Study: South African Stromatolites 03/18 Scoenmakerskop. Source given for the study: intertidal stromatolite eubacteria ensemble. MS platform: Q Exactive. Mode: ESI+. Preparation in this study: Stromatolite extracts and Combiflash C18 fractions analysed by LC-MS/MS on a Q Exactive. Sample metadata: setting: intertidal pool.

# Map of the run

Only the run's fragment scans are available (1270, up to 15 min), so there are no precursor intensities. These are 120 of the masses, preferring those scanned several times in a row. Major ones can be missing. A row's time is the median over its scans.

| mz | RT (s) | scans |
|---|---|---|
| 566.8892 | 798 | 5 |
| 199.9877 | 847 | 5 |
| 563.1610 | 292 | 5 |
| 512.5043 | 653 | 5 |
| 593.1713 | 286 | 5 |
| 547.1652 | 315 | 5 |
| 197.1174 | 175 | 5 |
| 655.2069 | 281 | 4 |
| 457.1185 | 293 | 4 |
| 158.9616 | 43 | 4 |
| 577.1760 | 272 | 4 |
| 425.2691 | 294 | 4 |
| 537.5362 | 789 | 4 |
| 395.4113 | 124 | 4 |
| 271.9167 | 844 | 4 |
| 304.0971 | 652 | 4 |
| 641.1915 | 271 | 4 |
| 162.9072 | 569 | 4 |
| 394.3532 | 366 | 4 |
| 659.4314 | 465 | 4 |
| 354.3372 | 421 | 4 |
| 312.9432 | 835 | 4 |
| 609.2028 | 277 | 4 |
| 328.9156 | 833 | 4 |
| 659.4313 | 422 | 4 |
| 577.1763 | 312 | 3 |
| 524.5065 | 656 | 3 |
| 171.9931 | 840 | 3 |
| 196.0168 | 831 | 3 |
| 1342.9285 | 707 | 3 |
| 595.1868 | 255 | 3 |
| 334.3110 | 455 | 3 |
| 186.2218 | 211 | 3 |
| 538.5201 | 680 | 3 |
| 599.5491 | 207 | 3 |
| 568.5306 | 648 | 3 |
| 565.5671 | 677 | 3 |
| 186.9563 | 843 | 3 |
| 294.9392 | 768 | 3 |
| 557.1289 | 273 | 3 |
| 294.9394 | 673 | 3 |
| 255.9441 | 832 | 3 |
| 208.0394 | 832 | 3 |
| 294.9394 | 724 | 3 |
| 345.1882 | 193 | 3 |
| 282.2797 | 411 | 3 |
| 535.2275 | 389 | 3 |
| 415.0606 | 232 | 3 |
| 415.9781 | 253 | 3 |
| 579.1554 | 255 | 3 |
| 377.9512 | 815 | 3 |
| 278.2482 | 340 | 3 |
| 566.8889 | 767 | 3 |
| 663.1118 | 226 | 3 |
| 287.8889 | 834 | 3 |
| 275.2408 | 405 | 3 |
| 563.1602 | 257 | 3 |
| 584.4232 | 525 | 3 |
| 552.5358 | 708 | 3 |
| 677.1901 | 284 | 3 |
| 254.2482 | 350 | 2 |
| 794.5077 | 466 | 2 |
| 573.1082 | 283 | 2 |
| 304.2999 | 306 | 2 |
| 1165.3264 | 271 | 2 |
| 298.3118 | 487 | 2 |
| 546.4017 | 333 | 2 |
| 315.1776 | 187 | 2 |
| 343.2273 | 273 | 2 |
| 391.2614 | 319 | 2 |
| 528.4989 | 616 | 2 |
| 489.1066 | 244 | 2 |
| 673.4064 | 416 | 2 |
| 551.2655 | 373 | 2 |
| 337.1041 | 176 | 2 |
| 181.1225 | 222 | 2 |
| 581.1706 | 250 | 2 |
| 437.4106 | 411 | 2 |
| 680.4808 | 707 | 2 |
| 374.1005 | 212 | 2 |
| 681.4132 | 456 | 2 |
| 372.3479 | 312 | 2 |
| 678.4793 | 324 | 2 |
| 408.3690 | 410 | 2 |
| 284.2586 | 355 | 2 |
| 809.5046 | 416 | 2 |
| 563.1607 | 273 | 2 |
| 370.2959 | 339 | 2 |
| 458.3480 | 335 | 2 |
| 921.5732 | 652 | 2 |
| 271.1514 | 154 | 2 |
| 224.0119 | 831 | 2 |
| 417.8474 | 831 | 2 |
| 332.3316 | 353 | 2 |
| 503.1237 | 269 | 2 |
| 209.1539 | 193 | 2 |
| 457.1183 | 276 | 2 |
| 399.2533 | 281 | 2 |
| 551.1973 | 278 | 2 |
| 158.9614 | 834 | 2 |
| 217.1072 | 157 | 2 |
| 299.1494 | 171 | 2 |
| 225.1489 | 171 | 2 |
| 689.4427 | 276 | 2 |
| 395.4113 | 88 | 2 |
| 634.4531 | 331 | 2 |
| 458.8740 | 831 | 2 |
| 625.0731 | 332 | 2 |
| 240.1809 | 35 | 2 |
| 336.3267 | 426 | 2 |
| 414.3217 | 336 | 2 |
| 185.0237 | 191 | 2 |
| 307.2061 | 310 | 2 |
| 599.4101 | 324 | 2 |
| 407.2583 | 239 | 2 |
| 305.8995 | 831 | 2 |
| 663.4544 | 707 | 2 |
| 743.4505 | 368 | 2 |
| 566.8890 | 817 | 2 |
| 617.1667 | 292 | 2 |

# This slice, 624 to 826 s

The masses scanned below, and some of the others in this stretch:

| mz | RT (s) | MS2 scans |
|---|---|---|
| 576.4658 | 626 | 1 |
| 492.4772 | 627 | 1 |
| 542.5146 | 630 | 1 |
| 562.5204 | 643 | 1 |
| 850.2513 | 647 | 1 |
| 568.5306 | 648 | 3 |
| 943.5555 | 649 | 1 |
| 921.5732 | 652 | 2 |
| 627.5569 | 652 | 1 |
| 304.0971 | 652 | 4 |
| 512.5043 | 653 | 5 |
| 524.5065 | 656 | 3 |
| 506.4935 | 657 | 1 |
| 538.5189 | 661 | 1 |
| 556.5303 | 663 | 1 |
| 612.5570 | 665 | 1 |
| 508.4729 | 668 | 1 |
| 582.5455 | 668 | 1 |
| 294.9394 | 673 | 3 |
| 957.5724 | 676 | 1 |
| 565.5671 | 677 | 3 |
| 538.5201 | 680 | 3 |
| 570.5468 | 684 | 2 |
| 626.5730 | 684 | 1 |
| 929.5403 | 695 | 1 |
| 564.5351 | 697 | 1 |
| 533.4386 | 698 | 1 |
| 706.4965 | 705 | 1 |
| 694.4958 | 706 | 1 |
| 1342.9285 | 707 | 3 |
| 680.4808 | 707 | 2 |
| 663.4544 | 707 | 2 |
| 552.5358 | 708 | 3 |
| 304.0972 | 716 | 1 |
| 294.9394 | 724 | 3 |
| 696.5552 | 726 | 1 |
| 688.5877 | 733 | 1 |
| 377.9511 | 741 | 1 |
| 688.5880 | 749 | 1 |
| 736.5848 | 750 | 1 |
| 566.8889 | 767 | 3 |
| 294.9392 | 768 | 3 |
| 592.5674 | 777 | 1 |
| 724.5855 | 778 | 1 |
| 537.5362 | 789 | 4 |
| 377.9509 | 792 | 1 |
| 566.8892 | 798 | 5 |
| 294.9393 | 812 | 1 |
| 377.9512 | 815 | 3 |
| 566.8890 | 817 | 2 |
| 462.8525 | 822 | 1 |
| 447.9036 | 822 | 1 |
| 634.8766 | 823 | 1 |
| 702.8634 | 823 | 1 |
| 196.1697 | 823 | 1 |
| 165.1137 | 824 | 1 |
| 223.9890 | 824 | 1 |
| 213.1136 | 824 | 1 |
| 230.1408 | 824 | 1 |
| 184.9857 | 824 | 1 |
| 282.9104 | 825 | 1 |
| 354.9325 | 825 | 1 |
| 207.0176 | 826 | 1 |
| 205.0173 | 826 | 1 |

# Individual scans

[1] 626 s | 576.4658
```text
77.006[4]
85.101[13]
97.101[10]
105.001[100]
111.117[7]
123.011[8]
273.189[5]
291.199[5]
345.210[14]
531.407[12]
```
Composition C32H66NO5S+; not identified further. Estimated probability 0.96.
Peaks:
- 85.101 = C6H13+
- 97.101 = C7H13+
- 105.001 = C3H5O2S+
- 111.117 = C8H15+
- 123.011 = C3H7O3S+
- 273.189 = C15H29O2S+
- 531.407 = C30H59O5S+ (C2H7N lost)

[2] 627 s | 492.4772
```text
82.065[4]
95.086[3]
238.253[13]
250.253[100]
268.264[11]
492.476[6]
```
Likely formula C32H63NO3 ([M+H-H2O]+, ion C32H62NO2+). Estimated probability 0.98.
Peaks:
- 82.065 = C5H8N+
- 238.253 = C16H32N+
- 250.253 = C17H32N+
- 268.264 = C17H34NO+
- 492.476 = precursor

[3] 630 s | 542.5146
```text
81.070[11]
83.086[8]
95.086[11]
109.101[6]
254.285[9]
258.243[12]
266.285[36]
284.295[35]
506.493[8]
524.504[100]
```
Likely formula C33H67NO4 ([M+H]+, ion C33H68NO4+). Estimated probability 0.99. Likely class: Sphingolipids.
Peaks:
- 81.070 = C6H9+
- 83.086 = C6H11+
- 95.086 = C7H11+
- 109.101 = C8H13+
- 254.285 = C17H36N+
- 258.243 = C15H32NO2+
- 266.285 = C18H36N+
- 284.295 = C18H38NO+
- 506.493 = C33H64NO2+ (2 H2O lost)
- 524.504 = C33H66NO3+ (H2O lost)

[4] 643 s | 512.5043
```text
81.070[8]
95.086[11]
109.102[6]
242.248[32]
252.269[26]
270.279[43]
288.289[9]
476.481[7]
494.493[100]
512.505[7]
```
Likely formula C32H65NO3 ([M+H]+, ion C32H66NO3+). Estimated probability 1.00.
Peaks:
- 81.070 = C6H9+
- 95.086 = C7H11+
- 109.102 = C8H13+
- 242.248 = C15H32NO+
- 252.269 = C17H34N+
- 270.279 = C17H36NO+
- 288.289 = C17H38NO2+
- 494.493 = C32H64NO2+ (H2O lost)
- 512.505 = precursor

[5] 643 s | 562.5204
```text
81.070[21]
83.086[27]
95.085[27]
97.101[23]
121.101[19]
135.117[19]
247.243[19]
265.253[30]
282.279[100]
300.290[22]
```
Formula only (level 4): ion C36H68NO3+; adduct uncertain.
Peaks:
- 81.070 = C6H9+
- 83.086 = C6H11+
- 95.085 = C7H11+
- 97.101 = C7H13+
- 121.101 = C9H13+
- 135.117 = C10H15+
- 247.243 = C18H31+
- 265.253 = C18H33O+
- 282.279 = C18H36NO+
- 300.290 = C18H38NO2+

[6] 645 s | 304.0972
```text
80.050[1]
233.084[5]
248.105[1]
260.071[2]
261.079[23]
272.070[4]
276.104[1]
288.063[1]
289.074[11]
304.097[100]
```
Composition C19H14NO3+; not identified further. Estimated probability 1.00.
Peaks:
- 233.084 = C16H11NO+•
- 260.071 = C17H10NO2+ (C2H4O lost)
- 261.079 = C17H11NO2+•
- 272.070 = C18H10NO2+ (CH4O lost)
- 289.074 = C18H11NO3+•
- 304.097 = precursor

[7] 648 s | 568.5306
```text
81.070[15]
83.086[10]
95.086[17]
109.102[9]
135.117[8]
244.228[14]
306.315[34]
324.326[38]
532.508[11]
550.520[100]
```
Lipid Cer 35:1;O3 (C35H69NO4, [M+H]+); chains and positions are not fixed. Estimated probability 0.98.
Peaks:
- 81.070 = C6H9+
- 83.086 = C6H11+
- 95.086 = C7H11+
- 109.102 = C8H13+
- 135.117 = C10H15+
- 244.228 = C14H30NO2+
- 324.326 = C21H42NO+
- 532.508 = C35H66NO2+ (2 H2O lost)
- 550.520 = C35H68NO3+ (H2O lost)

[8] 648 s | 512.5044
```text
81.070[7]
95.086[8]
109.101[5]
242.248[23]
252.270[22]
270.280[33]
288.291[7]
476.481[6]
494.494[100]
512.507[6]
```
Likely formula C32H65NO3 ([M+H]+, ion C32H66NO3+). Estimated probability 0.99.
Peaks:
- 81.070 = C6H9+
- 95.086 = C7H11+
- 109.101 = C8H13+
- 242.248 = C15H32NO+
- 270.280 = C17H36NO+
- 288.291 = C17H38NO2+
- 494.494 = C32H64NO2+ (H2O lost)
- 512.507 = precursor

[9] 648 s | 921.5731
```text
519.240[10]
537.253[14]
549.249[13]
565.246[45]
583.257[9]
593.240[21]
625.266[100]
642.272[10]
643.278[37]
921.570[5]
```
Ion formula probably C55H77N4O8+. Estimated probability 0.57.
Peaks:
- 537.253 = C34H35NO5+•
- 565.246 = C33H33N4O5+
- 583.257 = C33H35N4O6+
- 593.240 = C34H33N4O6+
- 625.266 = C35H37N4O7+
- 643.278 = C35H39N4O8+
- 921.570 = precursor

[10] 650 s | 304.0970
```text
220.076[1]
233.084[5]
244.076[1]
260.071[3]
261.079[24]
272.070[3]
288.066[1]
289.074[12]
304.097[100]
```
Composition C19H14NO3+; not identified further. Estimated probability 1.00.
Peaks:
- 220.076 = C15H10NO+ (C4H4O2 lost)
- 233.084 = C16H11NO+•
- 260.071 = C17H10NO2+ (C2H4O lost)
- 261.079 = C17H11NO2+•
- 272.070 = C18H10NO2+ (CH4O lost)
- 288.066 = C18H10NO3+ (CH4 lost)
- 289.074 = C18H11NO3+•
- 304.097 = precursor

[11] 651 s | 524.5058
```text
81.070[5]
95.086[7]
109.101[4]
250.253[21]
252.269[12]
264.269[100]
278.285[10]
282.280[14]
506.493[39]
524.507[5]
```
[M+H]+ of Cer 18:1;O2/15:0, C33H65NO3 (rule-based lipid annotation). Double-bond positions are not determined.
Peaks:
- 81.070 = C6H9+
- 95.086 = C7H11+
- 250.253 = C17H32N+
- 252.269 = C17H34N+
- 264.269 = C18H34N+
- 278.285 = C19H36N+
- 282.280 = C18H36NO+
- 506.493 = C33H64NO2+ (H2O lost)
- 524.507 = precursor

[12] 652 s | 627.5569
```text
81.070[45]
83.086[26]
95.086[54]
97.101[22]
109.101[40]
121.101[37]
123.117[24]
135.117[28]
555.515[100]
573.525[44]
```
Likely formula C38H74O6 ([M+H]+, ion C38H75O6+). Estimated probability 0.77.
Peaks:
- 81.070 = C6H9+
- 83.086 = C6H11+
- 95.086 = C7H11+
- 97.101 = C7H13+
- 109.101 = C8H13+
- 121.101 = C9H13+
- 123.117 = C9H15+
- 135.117 = C10H15+
- 555.515 = C38H67O2+
- 573.525 = C38H69O3+ (3 H2O lost)

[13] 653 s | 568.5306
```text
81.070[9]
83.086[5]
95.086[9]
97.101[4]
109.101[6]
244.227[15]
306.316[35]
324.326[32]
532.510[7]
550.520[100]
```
Lipid Cer 35:1;O3 (C35H69NO4, [M+H]+); chains and positions are not fixed. Estimated probability 0.98.
Peaks:
- 81.070 = C6H9+
- 83.086 = C6H11+
- 95.086 = C7H11+
- 97.101 = C7H13+
- 109.101 = C8H13+
- 244.227 = C14H30NO2+
- 306.316 = C21H40N+
- 324.326 = C21H42NO+
- 532.510 = C35H66NO2+ (2 H2O lost)
- 550.520 = C35H68NO3+ (H2O lost)

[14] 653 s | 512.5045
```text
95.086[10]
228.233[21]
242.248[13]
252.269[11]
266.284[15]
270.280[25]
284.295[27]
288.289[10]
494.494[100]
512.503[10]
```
Likely formula C32H65NO3 ([M+H]+, ion C32H66NO3+). Estimated probability 0.96.
Peaks:
- 95.086 = C7H11+
- 228.233 = C14H30NO+
- 242.248 = C15H32NO+
- 252.269 = C17H34N+
- 266.284 = C18H36N+
- 270.280 = C17H36NO+
- 284.295 = C18H38NO+
- 288.289 = C17H38NO2+
- 494.494 = C32H64NO2+ (H2O lost)
- 512.503 = precursor

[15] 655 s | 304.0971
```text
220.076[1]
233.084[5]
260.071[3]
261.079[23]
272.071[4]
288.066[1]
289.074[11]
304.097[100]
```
Composition C19H14NO3+; not identified further. Estimated probability 1.00.
Peaks:
- 233.084 = C16H11NO+•
- 260.071 = C17H10NO2+ (C2H4O lost)
- 261.079 = C17H11NO2+•
- 272.071 = C18H10NO2+ (CH4O lost)
- 289.074 = C18H11NO3+•
- 304.097 = precursor

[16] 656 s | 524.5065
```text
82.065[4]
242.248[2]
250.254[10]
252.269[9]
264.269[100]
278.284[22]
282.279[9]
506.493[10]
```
Level 3: Cer 18:1;O2/15:0 | C33H65NO3 | [M+H]+. Double-bond positions are not determined.
Peaks:
- 82.065 = C5H8N+
- 250.254 = C17H32N+
- 252.269 = C17H34N+
- 264.269 = C18H34N+
- 278.284 = C19H36N+
- 282.279 = C18H36NO+
- 506.493 = C33H64NO2+ (H2O lost)

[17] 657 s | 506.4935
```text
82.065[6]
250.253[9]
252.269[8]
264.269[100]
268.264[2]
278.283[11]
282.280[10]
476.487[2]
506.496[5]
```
Cer 18:1;O2/15:0, C33H65NO3, [M+H-H2O]+; ceramide by its class-specific fragments.
Peaks:
- 82.065 = C5H8N+
- 250.253 = C17H32N+
- 252.269 = C17H34N+
- 264.269 = C18H34N+
- 282.280 = C18H36NO+
- 506.496 = precursor

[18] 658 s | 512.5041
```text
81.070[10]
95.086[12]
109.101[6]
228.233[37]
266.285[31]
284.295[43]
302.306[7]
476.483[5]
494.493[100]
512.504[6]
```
Likely formula C32H65NO3 ([M+H]+, ion C32H66NO3+). Estimated probability 1.00.
Peaks:
- 81.070 = C6H9+
- 95.086 = C7H11+
- 109.101 = C8H13+
- 228.233 = C14H30NO+
- 266.285 = C18H36N+
- 284.295 = C18H38NO+
- 302.306 = C18H40NO2+
- 476.483 = C32H62NO+ (2 H2O lost)
- 494.493 = C32H64NO2+ (H2O lost)
- 512.504 = precursor

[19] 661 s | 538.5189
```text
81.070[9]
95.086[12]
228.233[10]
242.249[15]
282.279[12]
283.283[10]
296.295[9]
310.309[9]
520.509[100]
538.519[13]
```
Composition C34H68NO3+; not identified further. Estimated probability 1.00.
Peaks:
- 81.070 = C6H9+
- 95.086 = C7H11+
- 228.233 = C14H30NO+
- 242.249 = C15H32NO+
- 282.279 = C18H36NO+
- 296.295 = C19H38NO+
- 520.509 = C34H66NO2+ (H2O lost)
- 538.519 = precursor

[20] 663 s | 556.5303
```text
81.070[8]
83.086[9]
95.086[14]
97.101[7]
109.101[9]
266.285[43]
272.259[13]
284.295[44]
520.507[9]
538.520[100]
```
Tentatively the lipid Cer 34:0;O3 (C34H69NO4, [M+H]+). Estimated probability 0.70.
Peaks:
- 81.070 = C6H9+
- 83.086 = C6H11+
- 95.086 = C7H11+
- 97.101 = C7H13+
- 109.101 = C8H13+
- 266.285 = C18H36N+
- 272.259 = C16H34NO2+
- 284.295 = C18H38NO+
- 538.520 = C34H68NO3+ (H2O lost)

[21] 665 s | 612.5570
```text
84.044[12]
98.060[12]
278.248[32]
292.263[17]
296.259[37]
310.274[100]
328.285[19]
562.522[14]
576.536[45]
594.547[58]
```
Likely formula C37H73NO5 ([M+H]+, ion C37H74NO5+). Estimated probability 0.98.
Peaks:
- 84.044 = C4H6NO+
- 98.060 = C5H8NO+
- 278.248 = C18H32NO+
- 292.263 = C19H34NO+
- 296.259 = C18H34NO2+
- 310.274 = C19H36NO2+
- 328.285 = C19H38NO3+
- 562.522 = C36H68NO3+
- 576.536 = C37H70NO3+ (2 H2O lost)
- 594.547 = C37H72NO4+ (H2O lost)

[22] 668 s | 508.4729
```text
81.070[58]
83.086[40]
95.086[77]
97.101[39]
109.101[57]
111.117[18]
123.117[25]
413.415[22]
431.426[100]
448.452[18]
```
Composition C32H62NO3+; not identified further. Estimated probability 0.98.
Peaks:
- 81.070 = C6H9+
- 83.086 = C6H11+
- 95.086 = C7H11+
- 97.101 = C7H13+
- 109.101 = C8H13+
- 111.117 = C8H15+
- 123.117 = C9H15+
- 413.415 = C30H53+
- 431.426 = C30H55O+ (C2H7NO2 lost)
- 448.452 = C30H58NO+ (C2H4O2 lost)

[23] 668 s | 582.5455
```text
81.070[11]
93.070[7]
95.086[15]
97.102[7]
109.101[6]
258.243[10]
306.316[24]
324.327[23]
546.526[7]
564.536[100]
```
Likely formula C36H71NO4 ([M+H]+, ion C36H72NO4+). Estimated probability 0.89.
Peaks:
- 81.070 = C6H9+
- 93.070 = C7H9+
- 95.086 = C7H11+
- 97.102 = C7H13+
- 109.101 = C8H13+
- 258.243 = C15H32NO2+
- 306.316 = C21H40N+
- 324.327 = C21H42NO+
- 546.526 = C36H68NO2+ (2 H2O lost)
- 564.536 = C36H70NO3+ (H2O lost)

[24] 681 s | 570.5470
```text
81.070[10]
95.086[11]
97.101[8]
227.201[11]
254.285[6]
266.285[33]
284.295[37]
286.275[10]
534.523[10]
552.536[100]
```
Lipid Cer 35:0;O3 (C35H71NO4, [M+H]+); chains and positions are not fixed. Estimated probability 0.95.
Peaks:
- 81.070 = C6H9+
- 95.086 = C7H11+
- 97.101 = C7H13+
- 227.201 = C14H27O2+
- 254.285 = C17H36N+
- 266.285 = C18H36N+
- 284.295 = C18H38NO+
- 286.275 = C17H36NO2+
- 552.536 = C35H70NO3+ (H2O lost)

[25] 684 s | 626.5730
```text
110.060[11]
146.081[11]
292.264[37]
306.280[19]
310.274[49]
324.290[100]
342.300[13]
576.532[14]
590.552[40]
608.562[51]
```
Likely formula C38H75NO5 ([M+H]+, ion C38H76NO5+). Estimated probability 0.97.
Peaks:
- 110.060 = C6H8NO+
- 146.081 = C6H12NO3+
- 292.264 = C19H34NO+
- 306.280 = C20H36NO+
- 310.274 = C19H36NO2+
- 324.290 = C20H38NO2+
- 342.300 = C20H40NO3+
- 590.552 = C38H72NO3+ (2 H2O lost)
- 608.562 = C38H74NO4+ (H2O lost)

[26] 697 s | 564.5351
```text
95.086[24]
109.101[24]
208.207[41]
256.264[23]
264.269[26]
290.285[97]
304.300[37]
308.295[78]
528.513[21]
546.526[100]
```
Likely formula C36H69NO3 ([M+H]+, ion C36H70NO3+). Estimated probability 0.87.
Peaks:
- 95.086 = C7H11+
- 109.101 = C8H13+
- 208.207 = C14H26N+
- 256.264 = C16H34NO+
- 264.269 = C18H34N+
- 290.285 = C20H36N+
- 304.300 = C21H38N+
- 308.295 = C20H38NO+
- 528.513 = C36H66NO+ (2 H2O lost)
- 546.526 = C36H68NO2+ (H2O lost)

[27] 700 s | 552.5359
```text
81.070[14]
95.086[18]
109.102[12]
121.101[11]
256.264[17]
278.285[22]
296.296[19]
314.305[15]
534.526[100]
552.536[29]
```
Likely formula C35H69NO3 ([M+H]+, ion C35H70NO3+). Estimated probability 0.96.
Peaks:
- 81.070 = C6H9+
- 95.086 = C7H11+
- 109.102 = C8H13+
- 121.101 = C9H13+
- 256.264 = C16H34NO+
- 278.285 = C19H36N+
- 314.305 = C19H40NO2+
- 534.526 = C35H68NO2+ (H2O lost)
- 552.536 = precursor

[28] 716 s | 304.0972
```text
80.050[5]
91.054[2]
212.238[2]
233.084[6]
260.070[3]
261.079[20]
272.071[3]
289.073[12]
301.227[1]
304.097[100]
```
Likely formula C19H13NO3 ([M+H]+, ion C19H14NO3+). Estimated probability 0.88.
Peaks:
- 80.050 = C5H6N+
- 91.054 = C7H7+
- 233.084 = C16H11NO+•
- 260.070 = C17H10NO2+ (C2H4O lost)
- 261.079 = C17H11NO2+•
- 272.071 = C18H10NO2+ (CH4O lost)
- 289.073 = C18H11NO3+•
- 304.097 = precursor
Chance of each structure for C19H13NO3 [M+H]+:
- 8-(1H-indol-3-yl)-2-methoxynaphthalene-1,4-dione, COC1=CC(=O)c2cccc(-c3c[nH]c4ccccc34)c2C1=O, p=0.30
- something else, p=0.70

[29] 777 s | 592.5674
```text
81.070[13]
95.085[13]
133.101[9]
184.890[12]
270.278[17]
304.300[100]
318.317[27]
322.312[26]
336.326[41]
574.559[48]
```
Probably Cer 38:2;O2, C38H73NO3, as [M+H]+. Estimated probability 0.85.
Peaks:
- 81.070 = C6H9+
- 95.085 = C7H11+
- 133.101 = C10H13+
- 304.300 = C21H38N+
- 318.317 = C22H40N+
- 322.312 = C21H40NO+
- 336.326 = C22H42NO+

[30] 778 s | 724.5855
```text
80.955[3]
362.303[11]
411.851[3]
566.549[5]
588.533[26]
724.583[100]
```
Ion formula probably C44H79NNaO5+. Estimated probability 0.54.
Peaks:
- 362.303 = C21H41NNaO2+
- 588.533 = C36H71NNaO3+
- 724.583 = precursor
Chance of each structure for C44H79NO5 [M+Na]+:
- Aramchol, CCCCCCCCCCCCCCCCCCCC(=O)NC1CCC2(C)C(C1)CC(O)C1C2CC(O)C2(C)C(C(C)CCC(=O)O)CCC12, p=0.30
- something else, p=0.70

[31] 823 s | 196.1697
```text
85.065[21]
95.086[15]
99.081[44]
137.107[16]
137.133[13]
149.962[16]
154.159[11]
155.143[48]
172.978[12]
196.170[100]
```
Composition C12H22NO+; not identified further. This scan alone may not settle the call. Estimated probability 0.91.
Peaks:
- 85.065 = C5H9O+
- 95.086 = C7H11+
- 99.081 = C6H11O+ (C6H11N lost)
- 137.133 = C10H17+ (C2H5NO lost)
- 154.159 = C10H20N+ (C2H2O lost)
- 155.143 = C10H19O+ (C2H3N lost)
- 196.170 = precursor

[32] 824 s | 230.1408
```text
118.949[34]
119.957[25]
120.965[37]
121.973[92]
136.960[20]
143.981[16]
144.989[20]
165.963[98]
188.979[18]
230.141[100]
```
Ion formula probably C12H16N5+. This spectrum alone may not be enough to confirm it. Much of the strong signal is not assigned to this ion.

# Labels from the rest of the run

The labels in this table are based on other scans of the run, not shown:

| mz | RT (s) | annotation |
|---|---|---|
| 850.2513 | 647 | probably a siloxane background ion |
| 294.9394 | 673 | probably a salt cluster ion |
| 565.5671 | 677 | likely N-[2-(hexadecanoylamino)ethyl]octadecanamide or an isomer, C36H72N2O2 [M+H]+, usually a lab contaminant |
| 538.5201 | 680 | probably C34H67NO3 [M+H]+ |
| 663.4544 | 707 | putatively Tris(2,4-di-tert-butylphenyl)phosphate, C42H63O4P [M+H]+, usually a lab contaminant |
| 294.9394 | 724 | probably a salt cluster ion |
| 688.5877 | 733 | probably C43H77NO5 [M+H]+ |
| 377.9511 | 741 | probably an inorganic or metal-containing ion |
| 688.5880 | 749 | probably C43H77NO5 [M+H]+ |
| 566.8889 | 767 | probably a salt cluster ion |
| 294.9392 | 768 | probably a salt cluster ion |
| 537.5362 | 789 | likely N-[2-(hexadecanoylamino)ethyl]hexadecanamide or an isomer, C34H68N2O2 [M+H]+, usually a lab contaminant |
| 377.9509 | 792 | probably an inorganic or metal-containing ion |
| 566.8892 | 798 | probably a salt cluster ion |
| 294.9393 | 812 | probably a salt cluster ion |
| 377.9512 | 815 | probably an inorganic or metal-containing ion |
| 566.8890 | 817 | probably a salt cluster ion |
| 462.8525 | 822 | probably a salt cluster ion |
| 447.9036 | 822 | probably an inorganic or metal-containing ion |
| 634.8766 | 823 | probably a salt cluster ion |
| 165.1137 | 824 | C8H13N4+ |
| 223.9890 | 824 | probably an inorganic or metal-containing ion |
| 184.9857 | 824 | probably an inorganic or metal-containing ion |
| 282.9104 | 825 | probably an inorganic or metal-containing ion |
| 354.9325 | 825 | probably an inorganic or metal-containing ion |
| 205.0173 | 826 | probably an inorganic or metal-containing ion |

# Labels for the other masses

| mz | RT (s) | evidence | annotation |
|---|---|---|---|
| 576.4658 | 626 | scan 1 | C32H66NO5S+ |
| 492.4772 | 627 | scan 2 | probably C32H63NO3 [M+H-H2O]+ |
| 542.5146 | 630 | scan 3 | probably C33H67NO4 [M+H]+ |
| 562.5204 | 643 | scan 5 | C36H68NO3+ |
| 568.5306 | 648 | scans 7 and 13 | Cer 35:1;O3, C35H69NO4 [M+H]+ |
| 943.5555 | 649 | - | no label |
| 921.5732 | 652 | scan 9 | tentatively C55H77N4O8+ |
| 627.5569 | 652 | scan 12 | probably C38H74O6 [M+H]+ |
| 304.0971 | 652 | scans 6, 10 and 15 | C19H14NO3+ |
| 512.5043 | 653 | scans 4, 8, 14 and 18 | probably C32H65NO3 [M+H]+ |
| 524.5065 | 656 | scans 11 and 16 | Cer 18:1;O2/15:0, C33H65NO3 [M+H]+ |
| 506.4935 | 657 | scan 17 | Cer 18:1;O2/15:0, C33H65NO3 [M+H-H2O]+ |
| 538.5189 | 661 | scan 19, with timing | probably [M+H-H2O]+ of the molecule that gives 556.5303 (tentatively Cer 34:0;O3) |
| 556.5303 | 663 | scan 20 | tentatively Cer 34:0;O3, C34H69NO4 [M+H]+ |
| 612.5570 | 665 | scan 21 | probably C37H73NO5 [M+H]+ |
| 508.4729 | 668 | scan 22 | C32H62NO3+ |
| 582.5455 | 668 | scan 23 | probably C36H71NO4 [M+H]+ |
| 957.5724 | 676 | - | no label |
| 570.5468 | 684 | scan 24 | Cer 35:0;O3, C35H71NO4 [M+H]+ |
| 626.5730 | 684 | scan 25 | probably C38H75NO5 [M+H]+ |
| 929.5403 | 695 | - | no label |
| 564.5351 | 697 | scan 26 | probably C36H69NO3 [M+H]+ |
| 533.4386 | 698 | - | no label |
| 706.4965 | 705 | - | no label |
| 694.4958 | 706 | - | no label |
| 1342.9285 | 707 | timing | probably [2M+NH4]+ of the molecule that gives 663.4544 (putatively Tris(2,4-di-tert-butylphenyl)phosphate), usually a lab contaminant |
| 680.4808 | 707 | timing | probably [M+NH4]+ of the molecule that gives 663.4544 (putatively Tris(2,4-di-tert-butylphenyl)phosphate), usually a lab contaminant |
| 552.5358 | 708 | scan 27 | probably C35H69NO3 [M+H]+ |
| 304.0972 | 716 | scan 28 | probably C19H13NO3 [M+H]+ |
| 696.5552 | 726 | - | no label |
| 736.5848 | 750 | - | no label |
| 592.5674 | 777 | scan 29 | likely Cer 38:2;O2, C38H73NO3 [M+H]+ |
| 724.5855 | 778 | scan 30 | tentatively C44H79NNaO5+ |
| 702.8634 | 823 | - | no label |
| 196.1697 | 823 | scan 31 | probably C12H22NO+ |
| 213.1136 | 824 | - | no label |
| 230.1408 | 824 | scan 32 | tentatively C12H16N5+ (the spectrum may be mixed) |
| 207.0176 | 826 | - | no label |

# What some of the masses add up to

- At 663 s, 2 masses probably come from one molecule, tentatively Cer 34:0;O3 (C34H69NO4): 556.5303 [M+H]+ and 538.5189 [M+H-H2O]+.
- At 707 s, 3 masses probably come from one molecule, putatively Tris(2,4-di-tert-butylphenyl)phosphate (C42H63O4P), usually a lab contaminant: 663.4544 [M+H]+, 680.4808 [M+NH4]+ and 1342.9285 [2M+NH4]+.